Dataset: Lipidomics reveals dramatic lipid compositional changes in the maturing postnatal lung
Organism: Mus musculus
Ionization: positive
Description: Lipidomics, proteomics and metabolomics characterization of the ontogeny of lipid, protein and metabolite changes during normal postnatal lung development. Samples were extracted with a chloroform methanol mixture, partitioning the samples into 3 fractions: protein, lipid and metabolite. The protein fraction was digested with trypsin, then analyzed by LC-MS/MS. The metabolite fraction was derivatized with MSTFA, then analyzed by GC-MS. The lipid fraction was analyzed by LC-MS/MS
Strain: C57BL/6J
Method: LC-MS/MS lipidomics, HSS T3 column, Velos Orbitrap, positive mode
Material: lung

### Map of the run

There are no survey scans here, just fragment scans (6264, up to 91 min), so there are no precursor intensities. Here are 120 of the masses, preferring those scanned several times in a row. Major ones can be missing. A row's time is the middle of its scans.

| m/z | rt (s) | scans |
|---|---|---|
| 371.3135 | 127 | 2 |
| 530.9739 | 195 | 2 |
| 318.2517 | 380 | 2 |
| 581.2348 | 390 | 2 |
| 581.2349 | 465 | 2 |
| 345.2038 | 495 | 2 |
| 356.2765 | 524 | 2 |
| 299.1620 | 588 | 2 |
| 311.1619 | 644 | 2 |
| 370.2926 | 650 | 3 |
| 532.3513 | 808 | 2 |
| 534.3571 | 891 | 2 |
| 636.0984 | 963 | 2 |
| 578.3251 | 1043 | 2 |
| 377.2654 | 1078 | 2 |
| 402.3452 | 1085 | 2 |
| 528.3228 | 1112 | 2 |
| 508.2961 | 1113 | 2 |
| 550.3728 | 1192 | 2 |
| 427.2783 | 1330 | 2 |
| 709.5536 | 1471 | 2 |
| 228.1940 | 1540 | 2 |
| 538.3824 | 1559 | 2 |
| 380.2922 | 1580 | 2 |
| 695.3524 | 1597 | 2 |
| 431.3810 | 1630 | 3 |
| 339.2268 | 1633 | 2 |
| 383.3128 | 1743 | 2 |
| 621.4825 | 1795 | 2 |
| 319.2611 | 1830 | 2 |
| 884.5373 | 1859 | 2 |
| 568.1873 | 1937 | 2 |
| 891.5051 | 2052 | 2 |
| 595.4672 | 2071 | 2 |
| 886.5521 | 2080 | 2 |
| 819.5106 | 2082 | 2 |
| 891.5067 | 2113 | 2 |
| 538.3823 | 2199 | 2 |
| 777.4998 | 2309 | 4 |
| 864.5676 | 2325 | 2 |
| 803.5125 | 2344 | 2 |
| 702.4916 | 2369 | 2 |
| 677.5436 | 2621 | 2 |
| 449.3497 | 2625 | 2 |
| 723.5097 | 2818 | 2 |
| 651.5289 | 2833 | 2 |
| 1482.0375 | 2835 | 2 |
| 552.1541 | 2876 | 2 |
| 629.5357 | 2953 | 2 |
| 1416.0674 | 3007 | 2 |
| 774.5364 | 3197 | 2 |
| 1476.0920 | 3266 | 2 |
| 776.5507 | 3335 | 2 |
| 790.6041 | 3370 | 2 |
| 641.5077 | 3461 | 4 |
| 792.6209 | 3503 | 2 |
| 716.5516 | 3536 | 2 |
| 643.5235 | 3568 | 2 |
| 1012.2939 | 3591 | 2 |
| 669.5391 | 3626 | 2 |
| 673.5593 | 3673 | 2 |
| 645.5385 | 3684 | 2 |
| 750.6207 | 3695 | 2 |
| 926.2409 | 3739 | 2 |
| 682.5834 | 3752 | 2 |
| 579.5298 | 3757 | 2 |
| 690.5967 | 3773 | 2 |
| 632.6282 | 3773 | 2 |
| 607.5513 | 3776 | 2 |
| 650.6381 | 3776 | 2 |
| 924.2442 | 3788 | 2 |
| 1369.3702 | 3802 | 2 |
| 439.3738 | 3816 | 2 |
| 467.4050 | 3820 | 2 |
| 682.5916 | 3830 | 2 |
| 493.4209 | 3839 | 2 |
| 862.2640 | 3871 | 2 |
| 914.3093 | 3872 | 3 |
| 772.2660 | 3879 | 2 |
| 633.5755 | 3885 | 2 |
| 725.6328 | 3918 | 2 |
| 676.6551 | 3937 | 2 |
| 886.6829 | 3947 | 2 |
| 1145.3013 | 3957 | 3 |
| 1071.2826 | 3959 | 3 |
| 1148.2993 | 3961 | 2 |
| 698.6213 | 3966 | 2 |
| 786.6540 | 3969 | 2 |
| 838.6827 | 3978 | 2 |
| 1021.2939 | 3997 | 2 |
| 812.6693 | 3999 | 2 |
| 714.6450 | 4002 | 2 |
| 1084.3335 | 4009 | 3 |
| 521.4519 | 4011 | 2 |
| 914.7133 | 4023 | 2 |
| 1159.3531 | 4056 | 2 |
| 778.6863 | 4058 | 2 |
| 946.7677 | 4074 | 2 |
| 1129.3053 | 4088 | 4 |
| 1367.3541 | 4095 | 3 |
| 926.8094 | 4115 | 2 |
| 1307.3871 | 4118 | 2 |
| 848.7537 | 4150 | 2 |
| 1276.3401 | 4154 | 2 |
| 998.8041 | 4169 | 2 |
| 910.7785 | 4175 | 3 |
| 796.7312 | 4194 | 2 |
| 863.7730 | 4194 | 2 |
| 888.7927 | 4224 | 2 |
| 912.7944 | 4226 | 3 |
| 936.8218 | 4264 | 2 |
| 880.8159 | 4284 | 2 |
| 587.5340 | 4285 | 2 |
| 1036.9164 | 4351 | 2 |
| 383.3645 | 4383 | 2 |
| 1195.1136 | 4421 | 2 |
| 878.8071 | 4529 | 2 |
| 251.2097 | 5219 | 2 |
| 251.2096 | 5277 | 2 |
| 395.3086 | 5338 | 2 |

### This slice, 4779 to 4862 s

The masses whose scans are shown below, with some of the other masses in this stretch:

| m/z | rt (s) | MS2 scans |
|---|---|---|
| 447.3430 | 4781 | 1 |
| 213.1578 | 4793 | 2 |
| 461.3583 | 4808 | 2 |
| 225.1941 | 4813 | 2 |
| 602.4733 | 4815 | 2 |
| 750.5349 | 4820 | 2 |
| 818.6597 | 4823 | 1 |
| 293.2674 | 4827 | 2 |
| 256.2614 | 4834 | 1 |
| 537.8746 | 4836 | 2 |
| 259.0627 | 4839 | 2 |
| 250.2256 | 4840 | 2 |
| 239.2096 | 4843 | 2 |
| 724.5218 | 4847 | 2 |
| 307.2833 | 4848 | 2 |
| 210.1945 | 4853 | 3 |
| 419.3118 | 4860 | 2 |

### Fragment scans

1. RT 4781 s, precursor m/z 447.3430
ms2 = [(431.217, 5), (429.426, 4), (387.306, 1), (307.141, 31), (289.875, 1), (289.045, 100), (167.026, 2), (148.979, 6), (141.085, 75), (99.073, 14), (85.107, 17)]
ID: Tentative composition C28H47O4+. Some main peaks are unassigned, so the spectrum may be mixed.

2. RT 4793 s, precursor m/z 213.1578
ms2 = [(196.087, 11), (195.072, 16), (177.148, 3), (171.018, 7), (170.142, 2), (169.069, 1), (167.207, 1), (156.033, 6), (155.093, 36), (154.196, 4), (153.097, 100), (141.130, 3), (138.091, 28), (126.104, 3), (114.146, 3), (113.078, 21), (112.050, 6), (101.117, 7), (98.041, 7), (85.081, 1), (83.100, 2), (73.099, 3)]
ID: Ion formula C11H21N2O2+; adduct and structure open. A better scan would help confirm this. Some main peaks are unassigned, so the spectrum may be mixed.

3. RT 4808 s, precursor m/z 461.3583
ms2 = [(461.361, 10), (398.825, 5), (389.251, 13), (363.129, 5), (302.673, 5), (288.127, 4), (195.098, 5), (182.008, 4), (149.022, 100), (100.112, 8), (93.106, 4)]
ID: C29H49O4+; most likely C29H48O4 as [M+H]+. No structure assigned.
Candidates for C29H48O4 [M+H]+, with the chance of each:
- 1-O-decyl 2-O-undecyl benzene-1,2-dicarboxylate, CCCCCCCCCCCOC(=O)c1ccccc1C(=O)OCCCCCCCCCC (0.20)
- 2-henicosoxycarbonylbenzoic acid, CCCCCCCCCCCCCCCCCCCCCOC(=O)c1ccccc1C(=O)O (0.07)
- something else (0.73)
Peak assignments:
- 149.022 = C8H5O3+
- 461.361 = C29H49O4+ precursor

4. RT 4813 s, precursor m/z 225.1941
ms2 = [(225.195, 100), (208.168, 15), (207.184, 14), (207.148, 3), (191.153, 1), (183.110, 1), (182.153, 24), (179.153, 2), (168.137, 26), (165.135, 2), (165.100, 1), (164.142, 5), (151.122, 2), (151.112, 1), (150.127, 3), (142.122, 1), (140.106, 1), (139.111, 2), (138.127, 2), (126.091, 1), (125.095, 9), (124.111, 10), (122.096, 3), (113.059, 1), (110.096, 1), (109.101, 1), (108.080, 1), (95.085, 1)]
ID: C13H25N2O+; most likely C13H24N2O as [M+H]+. No structure assigned.
Peak assignments:
- 108.080 = C7H10N+
- 110.096 = C7H12N+
- 122.096 = C8H12N+
- 124.111 = C8H14N+
- 125.095 = C8H13O+
- 138.127 = C9H16N+ (loss of C4H9NO)
- 139.111 = C9H15O+ (loss of C4H10N2)
- 142.122 = C8H16NO+ (loss of C5H9N)
- 150.127 = C10H16N+ (loss of C3H9NO)
- 151.122 = C9H15N2+ (loss of C4H10O)
- 164.142 = C11H18N+ (loss of C2H7NO)
- 168.137 = C10H18NO+ (loss of C3H7N)
- 179.153 = C11H19N2+ (loss of C2H6O)
- 182.153 = C11H20NO+ (loss of C2H5N)
- 207.184 = C13H23N2+ (loss of H2O)
- 208.168 = C13H22NO+ (loss of NH3)
- 225.195 = C13H25N2O+ precursor

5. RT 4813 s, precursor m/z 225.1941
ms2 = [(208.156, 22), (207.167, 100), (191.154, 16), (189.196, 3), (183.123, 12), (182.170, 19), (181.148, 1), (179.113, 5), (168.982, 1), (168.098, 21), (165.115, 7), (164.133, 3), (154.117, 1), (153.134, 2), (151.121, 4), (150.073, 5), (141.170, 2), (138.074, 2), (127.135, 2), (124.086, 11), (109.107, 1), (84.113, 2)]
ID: Ion formula C13H25N2O+; adduct and structure open. A better scan would help confirm this. Some main peaks are unassigned, so the spectrum may be mixed.

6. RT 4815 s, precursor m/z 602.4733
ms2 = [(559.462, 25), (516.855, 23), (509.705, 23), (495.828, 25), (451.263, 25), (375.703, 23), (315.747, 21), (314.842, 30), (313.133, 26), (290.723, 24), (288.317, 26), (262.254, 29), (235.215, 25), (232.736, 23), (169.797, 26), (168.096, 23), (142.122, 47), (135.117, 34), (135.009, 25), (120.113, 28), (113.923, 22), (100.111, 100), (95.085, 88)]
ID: Tentative composition C37H64NO5+.

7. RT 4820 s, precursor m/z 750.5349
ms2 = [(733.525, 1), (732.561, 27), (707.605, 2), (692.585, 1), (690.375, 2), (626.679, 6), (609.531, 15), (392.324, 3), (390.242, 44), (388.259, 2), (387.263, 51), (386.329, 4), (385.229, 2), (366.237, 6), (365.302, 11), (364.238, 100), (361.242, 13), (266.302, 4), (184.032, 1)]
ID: Ion formula C43H77NO7P+; adduct and structure open. A better scan would help confirm this.
Peak assignments:
- 365.302 = C23H41O3+
- 366.237 = C17H37NO5P+
- 387.263 = C21H40O4P+
- 390.242 = C26H32NO2+
- 609.531 = C38H74O3P+

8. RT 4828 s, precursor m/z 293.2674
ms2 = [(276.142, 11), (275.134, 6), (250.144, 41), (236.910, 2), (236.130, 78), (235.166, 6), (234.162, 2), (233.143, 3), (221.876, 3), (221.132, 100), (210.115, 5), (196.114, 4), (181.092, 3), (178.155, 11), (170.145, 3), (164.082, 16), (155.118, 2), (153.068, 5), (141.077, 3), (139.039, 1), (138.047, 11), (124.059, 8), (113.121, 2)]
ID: Ion formula C17H33N4+; adduct and structure open. A better scan would help confirm this. Some main peaks are unassigned, so the spectrum may be mixed.

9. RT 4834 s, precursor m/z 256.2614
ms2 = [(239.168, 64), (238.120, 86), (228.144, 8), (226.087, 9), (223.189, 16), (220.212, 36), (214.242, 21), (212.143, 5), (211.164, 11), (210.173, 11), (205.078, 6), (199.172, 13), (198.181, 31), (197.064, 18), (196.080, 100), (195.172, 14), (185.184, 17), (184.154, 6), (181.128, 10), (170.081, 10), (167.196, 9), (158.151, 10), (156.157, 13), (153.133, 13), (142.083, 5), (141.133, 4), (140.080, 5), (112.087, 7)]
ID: Tentative composition C16H34NO+. Some main peaks are unassigned, so the spectrum may be mixed.

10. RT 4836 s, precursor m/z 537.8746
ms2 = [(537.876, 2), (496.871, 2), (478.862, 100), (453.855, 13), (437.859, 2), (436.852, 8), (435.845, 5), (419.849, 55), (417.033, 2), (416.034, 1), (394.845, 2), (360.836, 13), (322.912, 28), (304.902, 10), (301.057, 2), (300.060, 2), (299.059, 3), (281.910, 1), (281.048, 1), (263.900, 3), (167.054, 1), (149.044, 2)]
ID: Likely inorganic or metal-containing ion.

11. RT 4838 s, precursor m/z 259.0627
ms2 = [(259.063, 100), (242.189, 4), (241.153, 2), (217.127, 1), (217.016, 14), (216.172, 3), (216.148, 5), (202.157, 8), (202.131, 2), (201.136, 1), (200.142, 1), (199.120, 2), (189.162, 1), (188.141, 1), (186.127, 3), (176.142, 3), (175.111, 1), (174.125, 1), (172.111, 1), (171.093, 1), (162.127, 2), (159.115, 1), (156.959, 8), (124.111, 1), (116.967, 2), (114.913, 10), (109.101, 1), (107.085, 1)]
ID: Mass differences fit C3H6 to 217.016. Fragments with one fitting formula: 107.085 C8H11+.

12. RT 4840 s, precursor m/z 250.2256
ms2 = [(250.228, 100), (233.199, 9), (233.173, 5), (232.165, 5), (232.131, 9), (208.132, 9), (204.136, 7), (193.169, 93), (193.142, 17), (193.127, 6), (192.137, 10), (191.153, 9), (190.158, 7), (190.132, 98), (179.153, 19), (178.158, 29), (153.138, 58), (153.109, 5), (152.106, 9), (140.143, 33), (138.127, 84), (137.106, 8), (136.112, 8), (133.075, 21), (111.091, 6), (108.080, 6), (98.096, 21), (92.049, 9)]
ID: Fragments with one fitting formula: 153.138 C9H17N2+, 140.143 C9H18N+, 138.127 C9H16N+, 137.106 C8H13N2+, 136.112 C9H14N+, 111.091 C6H11N2+, 108.080 C7H10N+, 98.096 C6H12N+, 92.049 C6H6N+.

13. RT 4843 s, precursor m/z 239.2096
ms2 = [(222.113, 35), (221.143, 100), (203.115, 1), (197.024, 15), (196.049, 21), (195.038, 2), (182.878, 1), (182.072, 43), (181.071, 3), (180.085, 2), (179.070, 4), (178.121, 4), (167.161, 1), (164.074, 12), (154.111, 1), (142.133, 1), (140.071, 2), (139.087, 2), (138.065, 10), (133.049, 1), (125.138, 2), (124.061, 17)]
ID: Ion formula C14H27N2O+; adduct and structure open. A better scan would help confirm this. Some main peaks are unassigned, so the spectrum may be mixed.

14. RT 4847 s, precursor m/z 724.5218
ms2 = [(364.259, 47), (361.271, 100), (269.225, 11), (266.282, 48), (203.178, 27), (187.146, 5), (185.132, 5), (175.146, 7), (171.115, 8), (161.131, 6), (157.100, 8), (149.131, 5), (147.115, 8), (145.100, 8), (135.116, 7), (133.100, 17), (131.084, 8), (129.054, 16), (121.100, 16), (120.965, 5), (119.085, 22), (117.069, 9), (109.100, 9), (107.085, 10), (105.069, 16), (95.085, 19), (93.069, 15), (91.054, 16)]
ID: Ion formula C41H75NO7P+; adduct and structure open.
Peak assignments:
- 91.054 = C7H7+
- 93.069 = C7H9+
- 95.085 = C7H11+
- 105.069 = C8H9+
- 107.085 = C8H11+
- 109.100 = C8H13+
- 117.069 = C9H9+
- 119.085 = C9H11+
- 121.100 = C9H13+
- 129.054 = C6H9O3+
- 131.084 = C10H11+
- 133.100 = C10H13+
- 135.116 = C10H15+
- 145.100 = C11H13+
- 147.115 = C11H15+
- 149.131 = C11H17+
- 157.100 = C12H13+
- 161.131 = C12H17+
- 171.115 = C13H15+
- 185.132 = C14H17+
- 187.146 = C14H19+
- 203.178 = C15H23+
- 266.282 = C18H36N+
- 269.225 = C20H29+
- 361.271 = C23H37O3+
- 364.259 = C18H39NO4P+

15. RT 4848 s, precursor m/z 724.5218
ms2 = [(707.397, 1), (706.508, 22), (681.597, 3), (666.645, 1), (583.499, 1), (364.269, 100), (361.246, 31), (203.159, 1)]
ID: Tentative composition C41H75NO7P+.

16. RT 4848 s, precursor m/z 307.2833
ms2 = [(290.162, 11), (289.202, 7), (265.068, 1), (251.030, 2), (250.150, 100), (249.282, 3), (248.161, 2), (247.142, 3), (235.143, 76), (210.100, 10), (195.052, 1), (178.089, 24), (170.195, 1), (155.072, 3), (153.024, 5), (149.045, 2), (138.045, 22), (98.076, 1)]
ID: Ion formula C18H35N4+; adduct and structure open. A better scan would help confirm this. Some main peaks are unassigned, so the spectrum may be mixed.

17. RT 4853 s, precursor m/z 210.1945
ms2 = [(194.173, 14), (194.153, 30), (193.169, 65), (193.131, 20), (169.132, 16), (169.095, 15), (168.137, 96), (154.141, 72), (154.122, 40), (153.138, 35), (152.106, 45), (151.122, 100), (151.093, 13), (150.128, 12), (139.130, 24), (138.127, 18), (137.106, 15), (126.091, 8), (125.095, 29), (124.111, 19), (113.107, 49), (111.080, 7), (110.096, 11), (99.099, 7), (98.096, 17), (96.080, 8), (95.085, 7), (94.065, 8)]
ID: Ion formula C12H24N3+; adduct and structure open. A better scan would help confirm this. Some main peaks are unassigned, so the spectrum may be mixed.

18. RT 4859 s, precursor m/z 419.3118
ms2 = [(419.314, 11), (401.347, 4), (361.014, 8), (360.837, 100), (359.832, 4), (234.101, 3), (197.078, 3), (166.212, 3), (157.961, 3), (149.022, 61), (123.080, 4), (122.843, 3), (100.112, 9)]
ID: C26H43O4+; most likely C26H42O4 as [M+H]+. No structure assigned.

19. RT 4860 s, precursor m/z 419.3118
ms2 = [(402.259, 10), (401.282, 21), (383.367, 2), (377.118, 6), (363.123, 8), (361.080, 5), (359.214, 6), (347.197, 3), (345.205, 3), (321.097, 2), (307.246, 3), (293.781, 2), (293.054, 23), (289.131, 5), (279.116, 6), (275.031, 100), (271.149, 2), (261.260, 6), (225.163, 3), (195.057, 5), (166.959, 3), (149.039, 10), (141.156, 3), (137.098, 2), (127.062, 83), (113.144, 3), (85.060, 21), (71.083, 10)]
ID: Tentative composition C26H43O4+. Some main peaks are unassigned, so the spectrum may be mixed.

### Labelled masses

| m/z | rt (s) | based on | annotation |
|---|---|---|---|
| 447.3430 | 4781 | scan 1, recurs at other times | tentatively C28H47O4+ (the spectrum may be mixed) (perhaps background, or a peak's tail) |
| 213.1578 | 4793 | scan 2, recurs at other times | probably C11H21N2O2+ (the spectrum may be mixed) (perhaps background, or a peak's tail) |
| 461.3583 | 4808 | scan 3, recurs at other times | probably C29H48O4 [M+H]+ (perhaps background, or a peak's tail) |
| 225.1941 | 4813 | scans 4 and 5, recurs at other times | probably C13H24N2O [M+H]+ (perhaps background, or a peak's tail) |
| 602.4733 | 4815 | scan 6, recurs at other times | tentatively C37H64NO5+ (perhaps background, or a peak's tail) |
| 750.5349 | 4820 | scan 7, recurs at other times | probably C43H77NO7P+ (perhaps background, or a peak's tail) |
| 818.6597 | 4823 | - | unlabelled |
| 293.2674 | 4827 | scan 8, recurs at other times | probably C17H33N4+ (the spectrum may be mixed) (perhaps background, or a peak's tail) |
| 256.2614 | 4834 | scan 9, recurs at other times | tentatively C16H34NO+ (the spectrum may be mixed) (perhaps background, or a peak's tail) |
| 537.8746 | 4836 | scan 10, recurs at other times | probably an inorganic or metal-containing ion (perhaps background, or a peak's tail) |
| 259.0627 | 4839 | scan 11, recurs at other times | unlabelled (perhaps background, or a peak's tail) |
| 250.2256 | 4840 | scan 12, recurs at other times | unlabelled (perhaps background, or a peak's tail) |
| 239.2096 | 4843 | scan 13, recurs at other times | probably C14H27N2O+ (the spectrum may be mixed) (perhaps background, or a peak's tail) |
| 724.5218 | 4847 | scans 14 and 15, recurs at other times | C41H75NO7P+ (perhaps background, or a peak's tail) |
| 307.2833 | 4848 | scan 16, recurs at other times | probably C18H35N4+ (the spectrum may be mixed) (perhaps background, or a peak's tail) |
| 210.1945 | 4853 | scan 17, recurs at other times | probably C12H24N3+ (the spectrum may be mixed) (perhaps background, or a peak's tail) |
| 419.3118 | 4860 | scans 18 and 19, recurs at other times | probably C26H42O4 [M+H]+ (perhaps background, or a peak's tail) |